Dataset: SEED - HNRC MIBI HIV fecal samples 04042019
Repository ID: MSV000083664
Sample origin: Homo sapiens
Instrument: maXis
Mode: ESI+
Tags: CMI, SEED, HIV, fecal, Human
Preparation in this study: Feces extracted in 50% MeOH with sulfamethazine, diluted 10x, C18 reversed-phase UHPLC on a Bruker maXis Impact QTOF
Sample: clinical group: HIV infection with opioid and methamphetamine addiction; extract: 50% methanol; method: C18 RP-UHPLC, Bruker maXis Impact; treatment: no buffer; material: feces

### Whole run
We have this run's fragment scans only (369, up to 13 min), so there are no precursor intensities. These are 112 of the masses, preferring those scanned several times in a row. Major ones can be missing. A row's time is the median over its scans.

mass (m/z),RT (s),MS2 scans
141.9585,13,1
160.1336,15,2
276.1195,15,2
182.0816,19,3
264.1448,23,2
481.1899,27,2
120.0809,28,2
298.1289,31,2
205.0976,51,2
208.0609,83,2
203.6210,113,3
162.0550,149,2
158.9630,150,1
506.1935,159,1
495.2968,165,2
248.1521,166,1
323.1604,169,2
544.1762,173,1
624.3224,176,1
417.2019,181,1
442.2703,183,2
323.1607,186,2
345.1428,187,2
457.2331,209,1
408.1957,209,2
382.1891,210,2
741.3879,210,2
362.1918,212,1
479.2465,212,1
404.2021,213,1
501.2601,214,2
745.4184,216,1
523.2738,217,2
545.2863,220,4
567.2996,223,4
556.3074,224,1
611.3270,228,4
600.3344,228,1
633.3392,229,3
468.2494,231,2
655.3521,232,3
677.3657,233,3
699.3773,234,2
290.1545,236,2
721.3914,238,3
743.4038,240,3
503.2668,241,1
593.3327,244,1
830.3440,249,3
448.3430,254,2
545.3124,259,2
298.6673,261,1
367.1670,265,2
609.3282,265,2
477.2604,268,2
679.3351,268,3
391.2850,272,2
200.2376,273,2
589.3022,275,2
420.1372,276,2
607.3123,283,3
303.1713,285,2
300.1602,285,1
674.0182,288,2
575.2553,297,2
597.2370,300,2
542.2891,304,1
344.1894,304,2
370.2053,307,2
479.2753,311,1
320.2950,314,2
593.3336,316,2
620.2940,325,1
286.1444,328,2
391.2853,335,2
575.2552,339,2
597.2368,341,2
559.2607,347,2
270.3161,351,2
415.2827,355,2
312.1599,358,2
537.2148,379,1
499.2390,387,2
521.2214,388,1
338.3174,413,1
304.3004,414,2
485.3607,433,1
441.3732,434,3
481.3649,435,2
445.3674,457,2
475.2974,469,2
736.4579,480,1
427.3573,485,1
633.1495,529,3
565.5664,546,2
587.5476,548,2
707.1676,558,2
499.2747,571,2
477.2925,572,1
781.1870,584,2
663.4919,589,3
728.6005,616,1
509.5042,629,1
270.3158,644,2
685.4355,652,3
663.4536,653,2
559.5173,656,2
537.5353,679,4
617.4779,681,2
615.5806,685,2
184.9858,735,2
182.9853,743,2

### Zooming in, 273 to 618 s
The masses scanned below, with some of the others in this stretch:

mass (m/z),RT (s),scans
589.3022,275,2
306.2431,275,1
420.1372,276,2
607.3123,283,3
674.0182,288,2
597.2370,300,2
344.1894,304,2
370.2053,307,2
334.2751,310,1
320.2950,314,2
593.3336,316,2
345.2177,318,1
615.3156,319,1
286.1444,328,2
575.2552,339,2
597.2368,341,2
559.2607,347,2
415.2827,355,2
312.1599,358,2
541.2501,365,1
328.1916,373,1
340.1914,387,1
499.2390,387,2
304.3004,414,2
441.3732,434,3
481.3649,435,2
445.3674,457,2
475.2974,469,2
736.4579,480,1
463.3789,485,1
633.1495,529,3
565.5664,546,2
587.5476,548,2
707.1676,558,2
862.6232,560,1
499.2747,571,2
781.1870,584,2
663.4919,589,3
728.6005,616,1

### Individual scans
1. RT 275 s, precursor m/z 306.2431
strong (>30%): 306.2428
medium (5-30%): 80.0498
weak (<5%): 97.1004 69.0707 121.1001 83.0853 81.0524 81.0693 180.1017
Ion formula C19H32NO2+; adduct and structure open. Confidence 1.00.
Peaks:
69.0707 C5H9+
80.0498 C5H6N+
83.0853 C6H11+
97.1004 C7H13+
306.2428 C19H32NO2+ precursor

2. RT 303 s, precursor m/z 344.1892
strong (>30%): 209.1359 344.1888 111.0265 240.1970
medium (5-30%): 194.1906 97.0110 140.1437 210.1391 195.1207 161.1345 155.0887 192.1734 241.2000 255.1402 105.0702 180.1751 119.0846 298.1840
Ion formula probably C17H30NO4S+. Confidence 0.87.
Peaks:
97.0110 C5H5S+
105.0702 C8H9+
111.0265 C6H7S+
140.1437 C9H18N+
155.0887 C9H15S+
180.1751 C12H22N+
194.1906 C13H24N+
195.1207 C12H19S+
209.1359 C13H21S+
240.1970 C14H26NO2+
298.1840 C16H28NO2S+ loss of CH2O2
344.1888 C17H30NO4S+ precursor

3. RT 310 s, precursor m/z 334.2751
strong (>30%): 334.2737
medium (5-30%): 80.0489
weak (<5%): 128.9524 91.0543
Ion formula C21H36NO2+; adduct and structure open. Confidence 0.93.
Peaks:
80.0489 C5H6N+
91.0543 C7H7+
334.2737 C21H36NO2+ precursor

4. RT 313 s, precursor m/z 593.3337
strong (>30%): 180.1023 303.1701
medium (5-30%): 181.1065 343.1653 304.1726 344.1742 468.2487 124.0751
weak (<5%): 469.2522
Tentatively Urobilinogen, CCC1=C(C)C(Cc2[nH]c(Cc3[nH]c(CC4NC(=O)C(C)=C4CC)c(C)c3CCC(=O)O)c(CCC(=O)O)c2C)NC1=O (C33H44N4O6, [M+H]+). Confidence 0.65. Class: Tetrapyrroles and derivatives.
Peaks:
124.0751 C7H10NO+
180.1023 C10H14NO2+
303.1701 C17H23N2O3+
343.1653 C19H23N2O4+
344.1742 C19H24N2O4+•
468.2487 C26H34N3O5+
Ranked candidates for C33H44N4O6 [M+H]+:
65% Urobilinogen, CCC1=C(C)C(Cc2[nH]c(Cc3[nH]c(CC4NC(=O)C(C)=C4CC)c(C)c3CCC(=O)O)c(CCC(=O)O)c2C)NC1=O
6% CCC1=C(C)C(Cc2[nH]c(Cc3[nH]c(CC4NC(=O)C(CC)=C4C)c(C)c3CCC(=O)O)c(CCC(=O)O)c2C)NC1=O
29% other

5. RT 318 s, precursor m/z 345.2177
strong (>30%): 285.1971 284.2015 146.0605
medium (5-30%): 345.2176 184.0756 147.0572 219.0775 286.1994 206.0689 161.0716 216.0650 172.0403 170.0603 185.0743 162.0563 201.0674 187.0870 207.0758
C20H29N2O3+; most likely C20H28N2O3 as [M+H]+. No structure assigned. Confidence 0.85.
Peaks:
146.0605 C9H8NO+
161.0716 C9H9N2O+
170.0603 C11H8NO+
172.0403 C10H6NO2+
184.0756 C12H10NO+
187.0870 C11H11N2O+
206.0689 C10H10N2O3+•
207.0758 C10H11N2O3+
216.0650 C12H10NO3+
219.0775 C11H11N2O3+
284.2015 C19H26NO+ loss of CH3NO2
285.1971 C18H25N2O+ loss of C2H4O2
345.2176 C20H29N2O3+ precursor

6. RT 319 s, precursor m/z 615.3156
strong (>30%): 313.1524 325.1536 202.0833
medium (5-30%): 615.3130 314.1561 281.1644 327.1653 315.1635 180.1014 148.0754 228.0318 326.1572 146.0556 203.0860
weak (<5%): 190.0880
Comes out with scan 4, and the two masses fit one molecule, C33H44N4O6, as [M+H]+ there and [M+Na]+ here. The ion is then C33H44N4NaO6+.
Peaks:
146.0556 C4H8N3O3+
148.0754 C9H10NO+
180.1014 C10H14NO2+
281.1644 C18H21N2O+
315.1635 C11H24N4NaO5+
325.1536 C17H22N2NaO3+
327.1653 C12H24N4NaO5+
615.3130 C33H44N4NaO6+ precursor
Ranked candidates for C33H44N4O6 [M+Na]+:
56% Urobilinogen, CCC1=C(C)C(Cc2[nH]c(Cc3[nH]c(CC4NC(=O)C(C)=C4CC)c(C)c3CCC(=O)O)c(CCC(=O)O)c2C)NC1=O
16% CCC1=C(C)C(Cc2[nH]c(Cc3[nH]c(CC4NC(=O)C(CC)=C4C)c(C)c3CCC(=O)O)c(CCC(=O)O)c2C)NC1=O
28% other

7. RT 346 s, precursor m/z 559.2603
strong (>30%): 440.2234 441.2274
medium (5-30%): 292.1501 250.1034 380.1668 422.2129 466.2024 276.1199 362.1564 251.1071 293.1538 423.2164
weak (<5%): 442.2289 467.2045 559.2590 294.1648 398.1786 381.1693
C33H36FN2O5+; most likely C33H35FN2O5 as [M+H]+. No structure assigned. Confidence 1.00. Class: Pyrroles.
Peaks:
250.1034 C17H13FN+
276.1199 C19H15FN+
292.1501 C20H19FN+
362.1564 C23H21FNO2+
559.2590 C33H36FN2O5+ precursor

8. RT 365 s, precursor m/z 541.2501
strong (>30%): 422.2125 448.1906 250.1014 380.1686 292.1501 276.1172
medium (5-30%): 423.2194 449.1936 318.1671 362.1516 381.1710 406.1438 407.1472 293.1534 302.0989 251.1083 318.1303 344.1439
Ion formula C33H34FN2O4+; adduct and structure open. Confidence 1.00. Class: Pyrroles.
Peaks:
250.1014 C14H15FO3+•
251.1083 C14H16FO3+
276.1172 C16H17FO3+•
292.1501 C20H19FN+
302.0989 C20H13FNO+
318.1303 C21H17FNO+
318.1671 C22H21FN+
362.1516 C23H22O4+•
380.1686 C26H21FN2+•

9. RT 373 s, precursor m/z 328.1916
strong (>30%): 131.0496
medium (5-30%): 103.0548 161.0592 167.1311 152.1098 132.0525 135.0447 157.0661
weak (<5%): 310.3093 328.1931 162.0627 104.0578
Ion formula C20H26NO3+; adduct and structure open. Confidence 1.00. Class: Benzodioxoles.
Peaks:
103.0548 C8H7+
131.0496 C9H7O+
135.0447 C8H7O2+
161.0592 C10H9O2+
328.1931 C20H26NO3+ precursor

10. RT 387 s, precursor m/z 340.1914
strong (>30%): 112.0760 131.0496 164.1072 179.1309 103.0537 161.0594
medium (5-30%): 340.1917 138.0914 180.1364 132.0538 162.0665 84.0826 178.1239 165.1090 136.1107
Ion formula C21H26NO3+; adduct and structure open. Confidence 0.99. Class: Benzodioxoles.
Peaks:
103.0537 C8H7+
112.0760 C6H10NO+
131.0496 C9H7O+
138.0914 C8H12NO+
161.0594 C10H9O2+
164.1072 C10H14NO+
178.1239 C11H16NO+
179.1309 C11H17NO+•
340.1917 C21H26NO3+ precursor

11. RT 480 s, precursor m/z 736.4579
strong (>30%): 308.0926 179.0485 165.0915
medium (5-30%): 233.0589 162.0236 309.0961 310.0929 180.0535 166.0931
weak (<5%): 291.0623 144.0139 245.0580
Ion formula C39H66N3O8S+; adduct and structure open. Confidence 0.90.
Peaks:
165.0915 C10H13O2+
233.0589 C8H13N2O4S+
291.0623 C13H11N2O6+
310.0929 C14H16NO7+

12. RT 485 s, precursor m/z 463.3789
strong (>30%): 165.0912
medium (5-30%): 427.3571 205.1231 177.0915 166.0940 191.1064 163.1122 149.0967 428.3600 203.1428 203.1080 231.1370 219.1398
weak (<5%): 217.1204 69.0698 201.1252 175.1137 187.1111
C29H51O4+; most likely C29H50O4 as [M+H]+. No structure assigned. Confidence 0.96. Class: Prenol lipids.
Peaks:
69.0698 C5H9+
149.0967 C10H13O+
163.1122 C11H15O+
165.0912 C10H13O2+
177.0915 C11H13O2+
187.1111 C13H15O+
191.1064 C12H15O2+
203.1428 C14H19O+
205.1231 C13H17O2+
427.3571 C29H47O2+ loss of 2 H2O
Ranked candidates for C29H50O4 [M+H]+:
22% Cc1c(C)c2c(c(C)c1O)CCC(C)(CCCC(C)CCCC(C)(O)CCCC(C)(C)O)O2
5% Cc1c(C)c2c(c(C)c1O)CCC(C)(CCCC(C)CC(O)CC(C)CCCC(C)(C)O)O2
4% CC1=C(C)C(=O)C(CCC(C)(O)CCCC(C)CCCC(C)CCCC(C)CO)=C(C)C1=O
69% other

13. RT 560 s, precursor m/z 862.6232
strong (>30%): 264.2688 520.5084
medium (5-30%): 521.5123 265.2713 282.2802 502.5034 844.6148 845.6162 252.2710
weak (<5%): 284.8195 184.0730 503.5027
Lipid Hex2Cer 18:1;O2/16:0 (C46H87NO13, [M+H]+), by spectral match. Belongs to dihexosylceramide.
Peaks:
264.2688 C18H34N+
282.2802 C18H36NO+
520.5084 C34H66NO2+
844.6148 C46H86NO12+ loss of H2O

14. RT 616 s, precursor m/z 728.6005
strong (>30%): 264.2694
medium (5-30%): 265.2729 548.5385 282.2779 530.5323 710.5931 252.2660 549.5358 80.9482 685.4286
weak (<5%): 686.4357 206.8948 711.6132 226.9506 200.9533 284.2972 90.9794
Level 3: HexCer 18:1;O2/18:0 | C42H81NO8 | [M+H]+.
Peaks:
264.2694 C18H34N+
530.5323 C36H68NO+
548.5385 C36H70NO2+
710.5931 C42H80NO7+ loss of H2O

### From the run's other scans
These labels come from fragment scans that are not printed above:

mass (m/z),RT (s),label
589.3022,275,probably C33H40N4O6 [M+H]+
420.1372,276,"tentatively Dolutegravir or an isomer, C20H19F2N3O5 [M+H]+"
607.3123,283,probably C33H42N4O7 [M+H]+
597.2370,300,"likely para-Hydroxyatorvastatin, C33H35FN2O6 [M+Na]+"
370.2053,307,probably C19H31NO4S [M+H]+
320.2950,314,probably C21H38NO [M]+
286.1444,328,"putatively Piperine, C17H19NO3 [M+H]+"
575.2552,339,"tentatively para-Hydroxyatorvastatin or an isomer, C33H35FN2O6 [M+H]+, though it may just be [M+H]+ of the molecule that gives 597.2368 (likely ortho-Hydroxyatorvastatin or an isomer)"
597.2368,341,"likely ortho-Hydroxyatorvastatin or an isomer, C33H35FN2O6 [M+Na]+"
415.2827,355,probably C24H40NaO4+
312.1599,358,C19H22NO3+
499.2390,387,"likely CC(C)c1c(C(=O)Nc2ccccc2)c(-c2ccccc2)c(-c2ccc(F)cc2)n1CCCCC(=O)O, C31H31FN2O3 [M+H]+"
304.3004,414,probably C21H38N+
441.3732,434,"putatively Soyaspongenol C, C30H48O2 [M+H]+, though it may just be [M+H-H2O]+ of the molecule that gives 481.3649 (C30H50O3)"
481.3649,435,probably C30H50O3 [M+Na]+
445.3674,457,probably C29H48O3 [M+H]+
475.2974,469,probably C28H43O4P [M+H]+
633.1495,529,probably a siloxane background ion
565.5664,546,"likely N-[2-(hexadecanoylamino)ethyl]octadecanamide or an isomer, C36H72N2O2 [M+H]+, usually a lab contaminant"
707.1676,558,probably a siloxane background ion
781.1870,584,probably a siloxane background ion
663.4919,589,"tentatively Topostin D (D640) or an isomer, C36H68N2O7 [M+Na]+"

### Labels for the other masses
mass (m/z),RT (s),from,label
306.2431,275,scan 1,C19H32NO2+
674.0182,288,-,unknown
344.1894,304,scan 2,tentatively C17H30NO4S+
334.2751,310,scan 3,C21H36NO2+
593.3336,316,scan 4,"tentatively Urobilinogen, C33H44N4O6 [M+H]+"
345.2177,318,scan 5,probably C20H28N2O3 [M+H]+
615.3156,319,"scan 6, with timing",probably [M+Na]+ of the molecule that gives 593.3336 (tentatively Urobilinogen)
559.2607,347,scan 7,probably C33H35FN2O5 [M+H]+
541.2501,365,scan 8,C33H34FN2O4+
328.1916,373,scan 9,C20H26NO3+
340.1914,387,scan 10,C21H26NO3+
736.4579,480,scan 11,C39H66N3O8S+
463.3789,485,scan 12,probably C29H50O4 [M+H]+
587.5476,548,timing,"probably [M+Na]+ of the molecule that gives 565.5664 (likely N-[2-(hexadecanoylamino)ethyl]octadecanamide or an isomer), usually a lab contaminant"
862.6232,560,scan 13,"putatively Hex2Cer 18:1;O2/16:0, C46H87NO13 [M+H]+"
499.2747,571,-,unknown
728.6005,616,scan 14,"HexCer 18:1;O2/18:0, C42H81NO8 [M+H]+"

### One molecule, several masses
- At 316 s, 2 masses probably come from one molecule, tentatively Urobilinogen (C33H44N4O6): 593.3336 [M+H]+ and 615.3156 [M+Na]+.
- At 546 s, 2 masses probably come from one molecule, likely N-[2-(hexadecanoylamino)ethyl]octadecanamide or an isomer (C36H72N2O2), usually a lab contaminant: 565.5664 [M+H]+ and 587.5476 [M+Na]+.